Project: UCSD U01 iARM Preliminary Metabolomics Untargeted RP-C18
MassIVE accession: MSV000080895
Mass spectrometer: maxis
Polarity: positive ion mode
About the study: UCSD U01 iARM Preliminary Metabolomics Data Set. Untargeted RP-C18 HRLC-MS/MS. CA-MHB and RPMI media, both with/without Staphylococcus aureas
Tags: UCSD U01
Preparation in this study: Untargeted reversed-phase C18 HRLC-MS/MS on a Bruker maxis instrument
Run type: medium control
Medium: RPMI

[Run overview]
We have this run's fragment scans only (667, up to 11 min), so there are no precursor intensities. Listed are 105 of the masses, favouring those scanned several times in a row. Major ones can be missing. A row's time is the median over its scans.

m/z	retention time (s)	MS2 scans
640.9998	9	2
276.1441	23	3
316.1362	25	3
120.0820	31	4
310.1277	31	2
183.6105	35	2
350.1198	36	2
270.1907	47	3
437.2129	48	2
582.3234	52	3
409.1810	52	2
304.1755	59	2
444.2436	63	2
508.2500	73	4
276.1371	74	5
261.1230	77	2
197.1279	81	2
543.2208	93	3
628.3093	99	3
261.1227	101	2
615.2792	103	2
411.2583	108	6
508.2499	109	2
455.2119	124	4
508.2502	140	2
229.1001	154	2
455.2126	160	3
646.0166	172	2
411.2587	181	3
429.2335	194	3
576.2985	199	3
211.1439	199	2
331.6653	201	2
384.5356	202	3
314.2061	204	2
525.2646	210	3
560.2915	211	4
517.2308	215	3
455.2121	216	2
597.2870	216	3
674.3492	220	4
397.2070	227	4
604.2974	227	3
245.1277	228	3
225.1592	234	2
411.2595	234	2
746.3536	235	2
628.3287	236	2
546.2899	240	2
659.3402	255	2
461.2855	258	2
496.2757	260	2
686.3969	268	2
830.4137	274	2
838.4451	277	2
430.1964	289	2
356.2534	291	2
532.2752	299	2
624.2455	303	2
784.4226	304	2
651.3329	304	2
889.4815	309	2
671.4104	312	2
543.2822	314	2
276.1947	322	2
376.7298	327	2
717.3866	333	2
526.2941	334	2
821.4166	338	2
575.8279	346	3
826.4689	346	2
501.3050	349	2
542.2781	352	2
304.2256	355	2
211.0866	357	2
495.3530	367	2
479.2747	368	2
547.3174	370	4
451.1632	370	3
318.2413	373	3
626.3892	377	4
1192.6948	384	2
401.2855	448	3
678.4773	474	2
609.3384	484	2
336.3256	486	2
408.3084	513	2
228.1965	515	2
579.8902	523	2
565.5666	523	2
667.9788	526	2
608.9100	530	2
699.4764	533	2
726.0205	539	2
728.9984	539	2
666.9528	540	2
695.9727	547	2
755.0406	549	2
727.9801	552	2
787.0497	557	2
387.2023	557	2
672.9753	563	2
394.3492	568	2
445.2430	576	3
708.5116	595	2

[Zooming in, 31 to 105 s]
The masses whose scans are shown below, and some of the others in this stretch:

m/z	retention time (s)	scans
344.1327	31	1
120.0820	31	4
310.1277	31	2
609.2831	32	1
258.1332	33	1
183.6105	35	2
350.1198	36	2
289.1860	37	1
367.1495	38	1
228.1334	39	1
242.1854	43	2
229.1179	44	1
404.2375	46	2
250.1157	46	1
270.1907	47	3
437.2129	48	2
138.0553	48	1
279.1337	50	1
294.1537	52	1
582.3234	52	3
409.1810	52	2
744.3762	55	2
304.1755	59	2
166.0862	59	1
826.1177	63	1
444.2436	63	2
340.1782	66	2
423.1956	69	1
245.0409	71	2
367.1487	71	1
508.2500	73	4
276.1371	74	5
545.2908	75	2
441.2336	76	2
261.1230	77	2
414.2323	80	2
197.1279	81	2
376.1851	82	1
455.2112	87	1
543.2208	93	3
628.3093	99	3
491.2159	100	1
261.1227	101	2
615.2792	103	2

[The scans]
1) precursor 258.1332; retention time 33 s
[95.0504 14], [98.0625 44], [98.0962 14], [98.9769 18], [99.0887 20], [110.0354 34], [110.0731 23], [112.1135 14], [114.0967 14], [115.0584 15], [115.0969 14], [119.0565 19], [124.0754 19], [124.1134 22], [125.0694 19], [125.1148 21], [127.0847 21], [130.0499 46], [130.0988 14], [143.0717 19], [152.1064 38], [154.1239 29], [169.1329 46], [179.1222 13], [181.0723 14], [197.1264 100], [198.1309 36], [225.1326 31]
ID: By mass alone: 124.1134 C8H14N+, 112.1135 C7H14N+, 98.0962 C6H12N+.

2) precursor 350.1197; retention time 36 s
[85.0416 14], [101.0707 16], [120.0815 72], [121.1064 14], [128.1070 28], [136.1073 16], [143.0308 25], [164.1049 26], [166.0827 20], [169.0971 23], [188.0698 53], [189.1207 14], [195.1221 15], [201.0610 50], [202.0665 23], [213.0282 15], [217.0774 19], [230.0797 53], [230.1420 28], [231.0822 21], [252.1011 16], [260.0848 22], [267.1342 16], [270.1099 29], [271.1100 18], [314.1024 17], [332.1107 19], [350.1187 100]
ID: Losses from the precursor: H2O to 332.1107, 2 H2O to 314.1024, C6H10O5 to 188.0698. Candidate ion formulas, none certain: C12H20N3O9+, score 0.61. If right, neutral C12H19N3O9, [M+H]+. If C12H20N3O9+: peaks explained: 332.1107 C12H18N3O8+, 314.1024 C12H16N3O7+, 270.1099 C11H16N3O5+, 252.1011 C11H14N3O4+, 230.1420 C11H20NO4+, 230.0797 C8H12N3O5+, 201.0610 C5H13O8+, 188.0698 C11H10NO2+, 169.0971 C8H13N2O2+, 166.0827 C4H12N3O4+, 136.1073 C4H14N3O2+, 128.1070 C7H14NO+, 120.0815 C8H10N+, 101.0707 C4H9N2O+, 85.0416 C3H5N2O+.

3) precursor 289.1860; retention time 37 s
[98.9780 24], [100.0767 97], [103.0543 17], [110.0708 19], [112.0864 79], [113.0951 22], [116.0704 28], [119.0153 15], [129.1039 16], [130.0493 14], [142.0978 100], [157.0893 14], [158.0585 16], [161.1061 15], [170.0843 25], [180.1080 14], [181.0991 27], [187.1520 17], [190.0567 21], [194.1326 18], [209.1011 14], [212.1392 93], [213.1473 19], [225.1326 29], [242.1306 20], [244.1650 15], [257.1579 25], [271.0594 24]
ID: Losses from the precursor: CH3NO to 244.1650. By mass alone: 116.0704 C5H10NO2+.

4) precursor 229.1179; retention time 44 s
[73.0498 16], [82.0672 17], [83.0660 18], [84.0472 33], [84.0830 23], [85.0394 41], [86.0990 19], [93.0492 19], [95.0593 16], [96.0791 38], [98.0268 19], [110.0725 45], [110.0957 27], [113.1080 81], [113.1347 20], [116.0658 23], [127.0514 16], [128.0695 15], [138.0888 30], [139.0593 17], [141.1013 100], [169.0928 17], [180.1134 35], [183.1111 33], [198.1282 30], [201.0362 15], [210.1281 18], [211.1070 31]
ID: Ion C10H17N2O4+, likely [M+H]+ of C10H16N2O4; structure open.

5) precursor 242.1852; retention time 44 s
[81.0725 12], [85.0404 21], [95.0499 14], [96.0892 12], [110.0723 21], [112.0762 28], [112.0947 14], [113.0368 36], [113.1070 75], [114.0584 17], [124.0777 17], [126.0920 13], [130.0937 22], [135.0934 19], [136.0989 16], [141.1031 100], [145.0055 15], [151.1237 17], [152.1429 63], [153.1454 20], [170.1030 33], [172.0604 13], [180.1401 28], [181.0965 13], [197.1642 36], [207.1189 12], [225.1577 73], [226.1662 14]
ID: Ion C12H24N3O2+, likely [M+H]+ of C12H23N3O2; structure open. A better scan would help confirm this. Estimated probability 0.79.
Candidates for C12H23N3O2 [M+H]+, with the chance of each:
- 3-(4-aminobutyl)-6-(2-methylpropyl)piperazine-2,5-dione, CC(C)CC1NC(=O)C(CCCCN)NC1=O 0.21
- 3-(4-aminobutyl)-6-[(2S)-butan-2-yl]piperazine-2,5-dione, CCC(C)C1NC(=O)C(CCCCN)NC1=O (in silico) 0.06
- none of these 0.73
Peak formulas, by exact mass:
- 85.0404: C3H5N2O+
- 95.0499: C6H7O+
- 110.0723: C5H8N3+
- 112.0762: C6H10NO+
- 113.0368: C4H5N2O2+
- 113.1070: C6H13N2+
- 124.0777: C7H10NO+
- 126.0920: C7H12NO+
- 141.1031: C7H13N2O+
- 151.1237: C9H15N2+ (C3H9NO2 lost)
- 152.1429: C10H18N+ (C2H6N2O2 lost)
- 180.1401: C11H18NO+ (CH6N2O lost)
- 197.1642: C11H21N2O+ (CH3NO lost)

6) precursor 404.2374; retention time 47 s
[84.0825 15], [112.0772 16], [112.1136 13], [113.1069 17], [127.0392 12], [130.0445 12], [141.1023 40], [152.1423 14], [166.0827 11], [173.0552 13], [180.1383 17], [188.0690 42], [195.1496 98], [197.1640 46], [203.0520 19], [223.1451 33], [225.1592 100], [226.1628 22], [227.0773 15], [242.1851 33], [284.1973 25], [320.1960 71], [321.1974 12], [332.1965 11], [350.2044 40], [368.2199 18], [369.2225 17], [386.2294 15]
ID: Losses from the precursor: H2O to 386.2294, 2 H2O to 368.2199, 3 H2O to 350.2044, C6H10O5 to 242.1851. By mass alone: 113.1069 C6H13N2+, 112.1136 C7H14N+, 84.0825 C5H10N+. Candidate ion formulas, none certain: C18H34N3O7+, score 0.39.

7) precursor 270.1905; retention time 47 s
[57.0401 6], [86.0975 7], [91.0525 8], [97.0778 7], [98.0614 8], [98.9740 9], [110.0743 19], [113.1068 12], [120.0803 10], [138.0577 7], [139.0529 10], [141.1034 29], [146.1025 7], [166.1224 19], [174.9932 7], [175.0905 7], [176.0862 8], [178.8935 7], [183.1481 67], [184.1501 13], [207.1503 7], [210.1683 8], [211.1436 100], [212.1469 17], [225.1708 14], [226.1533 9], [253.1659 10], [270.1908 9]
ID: Ion C12H24N5O2+, likely [M+H]+ of C12H23N5O2; structure open. A better scan would help confirm this. Estimated probability 0.72.
Candidates for C12H23N5O2 [M+H]+, with the chance of each:
- cyclo(L-Leu-Arg), CC(C)CC1NC(=O)C(CCCNC(=N)N)NC1=O 0.44
- CCC(C)C1NC(=O)C(CCCNC(=N)N)NC1=O (in silico) 0.04
- none of these 0.52
Peak formulas, by exact mass:
- 86.0975: C5H12N+
- 97.0778: C5H9N2+
- 98.0614: C5H8NO+
- 113.1068: C6H13N2+
- 120.0803: C8H10N+
- 141.1034: C7H13N2O+
- 166.1224: C10H16NO+
- 211.1436: C11H19N2O2+ (CH5N3 lost)
- 225.1708: C11H21N4O+ (CH3NO lost)
- 226.1533: C11H20N3O2+ (CH4N2 lost)
- 253.1659: C12H21N4O2+ (NH3 lost)
- 270.1908: C12H24N5O2+ precursor

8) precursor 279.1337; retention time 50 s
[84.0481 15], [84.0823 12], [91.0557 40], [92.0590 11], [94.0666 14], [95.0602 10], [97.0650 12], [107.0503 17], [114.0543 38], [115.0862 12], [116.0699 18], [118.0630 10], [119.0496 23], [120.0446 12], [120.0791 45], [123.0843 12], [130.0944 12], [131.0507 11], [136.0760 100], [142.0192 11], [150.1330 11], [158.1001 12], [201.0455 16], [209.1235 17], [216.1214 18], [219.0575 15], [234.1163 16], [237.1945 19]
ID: Ion C14H19N2O4+, likely [M+H]+ of C14H18N2O4; structure open. Estimated probability 0.77. Class: Carboxylic acids and derivatives. A better scan would help confirm this.
Peak formulas, by exact mass:
- 84.0823: C5H10N+
- 91.0557: C7H7+
- 94.0666: C6H8N+
- 95.0602: C5H7N2+
- 97.0650: C6H9O+
- 107.0503: C7H7O+
- 114.0543: C5H8NO2+
- 115.0862: C5H11N2O+
- 116.0699: C5H10NO2+
- 119.0496: C8H7O+
- 120.0446: C7H6NO+
- 131.0507: C9H7O+
- 136.0760: C8H10NO+

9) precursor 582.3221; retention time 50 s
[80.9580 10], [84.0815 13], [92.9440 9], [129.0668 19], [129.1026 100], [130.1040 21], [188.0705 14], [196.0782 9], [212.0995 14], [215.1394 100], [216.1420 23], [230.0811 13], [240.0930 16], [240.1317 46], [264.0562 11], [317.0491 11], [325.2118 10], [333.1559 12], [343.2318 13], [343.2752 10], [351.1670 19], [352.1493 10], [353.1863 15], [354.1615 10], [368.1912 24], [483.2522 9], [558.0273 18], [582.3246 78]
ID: Ion C26H44N7O8+, likely [M+H]+ of C26H43N7O8; structure open. Estimated probability 0.92. Class: Polypeptides. A better scan would help confirm this.
Peak formulas, by exact mass:
- 84.0815: C5H10N+
- 129.0668: C5H9N2O2+
- 129.1026: C6H13N2O+
- 215.1394: C10H19N2O3+
- 240.0930: C5H14N5O6+
- 240.1317: C6H18N5O5+
- 353.1863: C16H25N4O5+
- 354.1615: C11H24N5O8+
- 483.2522: C22H35N4O8+ (C4H9N3 lost)
- 582.3246: C26H44N7O8+ precursor

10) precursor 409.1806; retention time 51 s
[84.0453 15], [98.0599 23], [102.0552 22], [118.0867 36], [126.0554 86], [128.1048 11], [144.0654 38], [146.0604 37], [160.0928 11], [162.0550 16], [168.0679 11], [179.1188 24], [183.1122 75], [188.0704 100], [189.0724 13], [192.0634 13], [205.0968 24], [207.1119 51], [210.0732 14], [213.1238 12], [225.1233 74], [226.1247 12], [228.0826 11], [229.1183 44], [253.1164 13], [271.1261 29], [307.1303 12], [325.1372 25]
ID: Losses from the precursor: C6H12O6 to 229.1183. By mass alone: 118.0867 C5H12NO2+, 102.0552 C4H8NO2+, 84.0453 C4H6NO+. Commonly read as 84.0453 (glutamate or glutamine fragment), though other structures fit.

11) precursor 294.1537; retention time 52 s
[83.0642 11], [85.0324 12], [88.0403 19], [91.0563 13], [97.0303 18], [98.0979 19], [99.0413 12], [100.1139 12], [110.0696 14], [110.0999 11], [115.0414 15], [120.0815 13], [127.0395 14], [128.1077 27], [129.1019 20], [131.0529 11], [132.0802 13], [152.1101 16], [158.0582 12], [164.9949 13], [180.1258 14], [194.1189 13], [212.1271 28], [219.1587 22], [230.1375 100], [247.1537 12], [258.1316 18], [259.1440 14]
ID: Ion C12H24NO7+, likely [M+H]+ of C12H23NO7; structure open. A better scan would help confirm this. Estimated probability 0.76.
Peak formulas, by exact mass:
- 88.0403: C3H6NO2+
- 91.0563: C7H7+
- 97.0303: C5H5O2+
- 98.0979: C6H12N+
- 100.1139: C6H14N+
- 120.0815: C8H10N+
- 127.0395: C6H7O3+
- 128.1077: C7H14NO+
- 132.0802: C9H10N+
- 180.1258: C7H18NO4+
- 194.1189: C11H16NO2+
- 212.1271: C11H18NO3+
- 219.1587: C11H23O4+ (CHNO3 lost)
- 230.1375: C11H20NO4+ (CH2O2 + H2O lost)
- 258.1316: C12H20NO5+ (2 H2O lost)

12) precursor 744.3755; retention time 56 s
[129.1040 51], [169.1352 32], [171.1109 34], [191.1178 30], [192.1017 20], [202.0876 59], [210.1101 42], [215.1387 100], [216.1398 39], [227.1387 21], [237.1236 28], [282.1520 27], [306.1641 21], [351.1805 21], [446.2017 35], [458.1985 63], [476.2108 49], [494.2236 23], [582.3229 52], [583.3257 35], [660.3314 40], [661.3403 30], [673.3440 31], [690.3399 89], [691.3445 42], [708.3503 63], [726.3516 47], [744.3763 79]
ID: Losses from the precursor: C6H10O5 to 582.3229.

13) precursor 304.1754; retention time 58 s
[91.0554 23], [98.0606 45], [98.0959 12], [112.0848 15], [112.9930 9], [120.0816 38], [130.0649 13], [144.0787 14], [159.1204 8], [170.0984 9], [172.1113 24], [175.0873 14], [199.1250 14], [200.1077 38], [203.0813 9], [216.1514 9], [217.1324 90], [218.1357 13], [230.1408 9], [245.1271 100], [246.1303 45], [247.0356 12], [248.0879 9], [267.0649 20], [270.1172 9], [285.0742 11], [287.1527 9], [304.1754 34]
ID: Likely N=C(N)NCCCC1NC(=O)C(Cc2ccccc2)NC1=O or a close isomer (C15H21N5O2, [M+H]+). Estimated probability 0.75. Class: Carboxylic acids and derivatives.
Peak formulas, by exact mass:
- 91.0554: C7H7+
- 98.0606: C5H8NO+
- 98.0959: C6H12N+
- 120.0816: C8H10N+
- 130.0649: C9H8N+
- 144.0787: C5H10N3O2+
- 170.0984: C12H12N+
- 172.1113: C12H14N+
- 175.0873: C10H11N2O+
- 199.1250: C13H15N2+
- 200.1077: C13H14NO+
- 203.0813: C11H11N2O2+
- 216.1514: C13H18N3+ (C2H4N2O2 lost)
- 230.1408: C12H16N5+ (C3H6O2 lost)
- 245.1271: C14H17N2O2+ (CH5N3 lost)
- 287.1527: C15H19N4O2+ (NH3 lost)
- 304.1754: C15H22N5O2+ precursor

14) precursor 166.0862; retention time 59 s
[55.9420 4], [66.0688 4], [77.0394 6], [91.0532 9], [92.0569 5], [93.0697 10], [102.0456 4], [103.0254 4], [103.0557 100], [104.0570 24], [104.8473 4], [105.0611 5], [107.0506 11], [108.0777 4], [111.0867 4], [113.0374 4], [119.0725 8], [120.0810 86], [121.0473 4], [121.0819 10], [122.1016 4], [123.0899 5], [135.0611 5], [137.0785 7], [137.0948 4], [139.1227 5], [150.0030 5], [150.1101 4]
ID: Tentatively Phenylalanine, NC(Cc1ccccc1)C(=O)O (C9H11NO2, [M+H]+). Estimated probability 0.52.
Candidates for C9H11NO2 [M+H]+, with the chance of each:
- Phenylalanine, NC(Cc1ccccc1)C(=O)O 0.52
- none of these 0.48
Peak formulas, by exact mass:
- 77.0394: C6H5+ (C3H7NO2 lost)
- 91.0532: C7H7+ (C2H5NO2 lost)
- 93.0697: C7H9+ (C2H3NO2 lost)
- 103.0557: C8H7+ (CH5NO2 lost)
- 107.0506: C7H7O+ (C2H5NO lost)
- 113.0374: C9H5+ (2 H2O + NH3 lost)
- 120.0810: C8H10N+ (CH2O2 lost)

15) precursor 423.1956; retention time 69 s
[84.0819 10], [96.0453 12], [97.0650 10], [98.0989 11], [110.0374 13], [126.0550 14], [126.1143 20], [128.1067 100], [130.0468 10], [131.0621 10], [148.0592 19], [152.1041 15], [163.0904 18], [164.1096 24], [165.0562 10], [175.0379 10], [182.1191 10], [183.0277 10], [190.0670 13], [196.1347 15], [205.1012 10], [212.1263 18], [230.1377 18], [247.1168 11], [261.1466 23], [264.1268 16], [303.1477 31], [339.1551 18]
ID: Losses from the precursor: C6H10O5 to 261.1466. By mass alone: 84.0819 C5H10N+.

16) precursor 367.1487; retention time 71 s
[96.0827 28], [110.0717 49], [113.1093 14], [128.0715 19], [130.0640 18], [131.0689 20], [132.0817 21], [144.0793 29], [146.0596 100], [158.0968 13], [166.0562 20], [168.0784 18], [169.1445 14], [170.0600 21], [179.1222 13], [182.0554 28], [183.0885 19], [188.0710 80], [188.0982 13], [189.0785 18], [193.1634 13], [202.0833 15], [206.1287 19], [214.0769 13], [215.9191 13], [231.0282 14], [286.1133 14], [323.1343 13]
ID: Ion C17H23N2O7+, likely [M+H]+ of C17H22N2O7; structure open. A better scan would help confirm this. Estimated probability 0.82.
Peak formulas, by exact mass:
- 96.0827: C6H10N+
- 113.1093: C6H13N2+
- 128.0715: C6H10NO2+
- 130.0640: C9H8N+
- 132.0817: C9H10N+
- 146.0596: C9H8NO+
- 158.0968: C11H12N+
- 170.0600: C11H8NO+
- 183.0885: C6H15O6+
- 188.0710: C11H10NO2+
- 231.0282: C7H7N2O7+

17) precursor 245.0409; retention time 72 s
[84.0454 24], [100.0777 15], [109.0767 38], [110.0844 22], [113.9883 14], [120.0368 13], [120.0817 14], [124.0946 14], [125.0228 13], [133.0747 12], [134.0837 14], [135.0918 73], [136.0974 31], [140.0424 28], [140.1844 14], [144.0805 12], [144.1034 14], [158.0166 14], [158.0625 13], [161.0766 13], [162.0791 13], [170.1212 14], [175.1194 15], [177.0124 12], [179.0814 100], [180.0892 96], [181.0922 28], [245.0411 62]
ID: By mass alone: 84.0454 C4H6NO+. Commonly read as 84.0454 (glutamate or glutamine fragment), though other structures fit. Candidate ion formulas, none certain: C9H13N2O2S2+, score 0.21.

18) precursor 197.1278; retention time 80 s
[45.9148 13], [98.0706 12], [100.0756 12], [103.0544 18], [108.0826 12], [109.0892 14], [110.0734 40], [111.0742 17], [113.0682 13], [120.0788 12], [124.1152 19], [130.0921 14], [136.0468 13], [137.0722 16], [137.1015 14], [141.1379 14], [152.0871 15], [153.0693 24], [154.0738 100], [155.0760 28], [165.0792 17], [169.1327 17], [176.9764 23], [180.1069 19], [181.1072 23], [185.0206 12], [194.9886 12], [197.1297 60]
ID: Tentative composition C10H17N2O2+. A better scan would help confirm this. Some main peaks are unassigned, so the spectrum may be mixed.

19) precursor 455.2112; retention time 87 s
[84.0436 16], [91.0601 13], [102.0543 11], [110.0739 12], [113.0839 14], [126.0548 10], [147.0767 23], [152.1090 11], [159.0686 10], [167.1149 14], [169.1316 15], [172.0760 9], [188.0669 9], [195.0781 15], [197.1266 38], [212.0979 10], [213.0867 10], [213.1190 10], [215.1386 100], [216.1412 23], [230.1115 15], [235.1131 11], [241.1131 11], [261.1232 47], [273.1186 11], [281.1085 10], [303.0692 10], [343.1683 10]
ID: Tentative composition C20H31N4O8+. A better scan would help confirm this. Estimated probability 0.71.
Peak formulas, by exact mass:
- 84.0436: C4H6NO+
- 102.0543: C4H8NO2+
- 126.0548: C6H8NO2+
- 147.0767: C5H11N2O3+
- 152.1090: C9H14NO+
- 167.1149: C4H15N4O3+
- 172.0760: C11H10NO+
- 188.0669: C6H10N3O4+
- 195.0781: C9H11N2O3+
- 197.1266: C5H17N4O4+
- 213.0867: C9H13N2O4+
- 213.1190: C5H17N4O5+
- 215.1386: C10H19N2O3+
- 235.1131: C17H15O+
- 241.1131: C6H17N4O6+
- 273.1186: C10H17N4O5+
- 281.1085: C8H17N4O7+
- 343.1683: C19H23N2O4+

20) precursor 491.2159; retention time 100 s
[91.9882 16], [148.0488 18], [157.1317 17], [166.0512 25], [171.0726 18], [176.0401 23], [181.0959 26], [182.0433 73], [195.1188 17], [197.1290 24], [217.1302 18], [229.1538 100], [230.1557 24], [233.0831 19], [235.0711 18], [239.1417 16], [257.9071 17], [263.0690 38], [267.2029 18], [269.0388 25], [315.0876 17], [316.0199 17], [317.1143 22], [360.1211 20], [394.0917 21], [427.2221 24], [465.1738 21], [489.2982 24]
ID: Ion C20H35N4O8S+, likely [M+H]+ of C20H34N4O8S; structure open. Estimated probability 0.91. Class: Polypeptides. A better scan would help confirm this.
Peak formulas, by exact mass:
- 166.0512: C8H8NO3+
- 197.1290: C10H17N2O2+
- 217.1302: C8H17N4O3+
- 229.1538: C11H21N2O3+
- 235.0711: C11H11N2O4+
- 267.2029: C10H27N4O4+
- 360.1211: C14H22N3O6S+

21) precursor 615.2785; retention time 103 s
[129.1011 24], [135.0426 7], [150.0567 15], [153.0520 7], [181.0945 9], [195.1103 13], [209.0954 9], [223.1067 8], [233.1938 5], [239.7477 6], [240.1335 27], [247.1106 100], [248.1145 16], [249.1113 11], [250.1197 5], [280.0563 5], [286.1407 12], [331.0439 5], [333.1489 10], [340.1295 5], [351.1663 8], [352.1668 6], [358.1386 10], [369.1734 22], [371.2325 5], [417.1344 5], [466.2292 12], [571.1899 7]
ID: Ion C26H43N6O9S+, likely [M+H]+ of C26H42N6O9S; structure open. Estimated probability 0.90. Class: Polypeptides. A better scan would help confirm this.
Candidates for C26H42N6O9S [M+H]+, with the chance of each:
- CSCCC(NC(=O)C1CCCN1C(=O)C(CCC(=O)O)NC(=O)C(CCCCN)NC(=O)C1CCC(=O)N1)C(=O)O (in silico) 0.19
- none of these 0.81
Peak formulas, by exact mass:
- 150.0567: C8H8NO2+
- 181.0945: C4H13N4O4+
- 195.1103: C5H15N4O4+
- 233.1938: C13H29OS+
- 250.1197: C12H16N3O3+

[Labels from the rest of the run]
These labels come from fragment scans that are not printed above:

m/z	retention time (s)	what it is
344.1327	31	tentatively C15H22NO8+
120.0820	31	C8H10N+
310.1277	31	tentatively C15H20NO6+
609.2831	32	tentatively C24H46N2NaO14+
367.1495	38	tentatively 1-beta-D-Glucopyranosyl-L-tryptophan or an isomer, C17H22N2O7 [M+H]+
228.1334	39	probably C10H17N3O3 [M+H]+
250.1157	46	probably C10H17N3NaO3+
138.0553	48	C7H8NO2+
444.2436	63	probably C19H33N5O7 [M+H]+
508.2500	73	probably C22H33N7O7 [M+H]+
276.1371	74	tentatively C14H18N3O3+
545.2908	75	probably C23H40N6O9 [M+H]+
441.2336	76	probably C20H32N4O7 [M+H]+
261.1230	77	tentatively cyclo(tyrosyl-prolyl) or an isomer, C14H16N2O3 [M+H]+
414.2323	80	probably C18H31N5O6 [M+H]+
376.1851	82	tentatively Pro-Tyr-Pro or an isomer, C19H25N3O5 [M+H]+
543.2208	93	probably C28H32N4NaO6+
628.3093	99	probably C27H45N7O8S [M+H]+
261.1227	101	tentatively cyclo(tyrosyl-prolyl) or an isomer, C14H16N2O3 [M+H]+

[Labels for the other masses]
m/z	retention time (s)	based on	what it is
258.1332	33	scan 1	unknown
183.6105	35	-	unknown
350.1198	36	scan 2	unknown
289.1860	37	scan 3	unknown
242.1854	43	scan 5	probably C12H23N3O2 [M+H]+
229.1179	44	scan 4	probably C10H16N2O4 [M+H]+
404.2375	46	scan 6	unknown
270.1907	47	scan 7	probably C12H23N5O2 [M+H]+
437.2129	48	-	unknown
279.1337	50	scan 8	probably C14H18N2O4 [M+H]+
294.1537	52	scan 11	probably C12H23NO7 [M+H]+
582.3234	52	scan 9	probably C26H43N7O8 [M+H]+
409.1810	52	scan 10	unknown
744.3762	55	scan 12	unknown
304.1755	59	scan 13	likely N=C(N)NCCCC1NC(=O)C(Cc2ccccc2)NC1=O or an isomer, C15H21N5O2 [M+H]+
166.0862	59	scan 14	tentatively Phenylalanine, C9H11NO2 [M+H]+
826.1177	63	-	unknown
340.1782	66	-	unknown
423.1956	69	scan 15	unknown
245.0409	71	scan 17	unknown
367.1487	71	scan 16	probably C17H22N2O7 [M+H]+
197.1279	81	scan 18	tentatively C10H17N2O2+ (the spectrum may be mixed)
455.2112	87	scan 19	tentatively C20H31N4O8+
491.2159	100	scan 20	probably C20H34N4O8S [M+H]+
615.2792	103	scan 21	probably C26H42N6O9S [M+H]+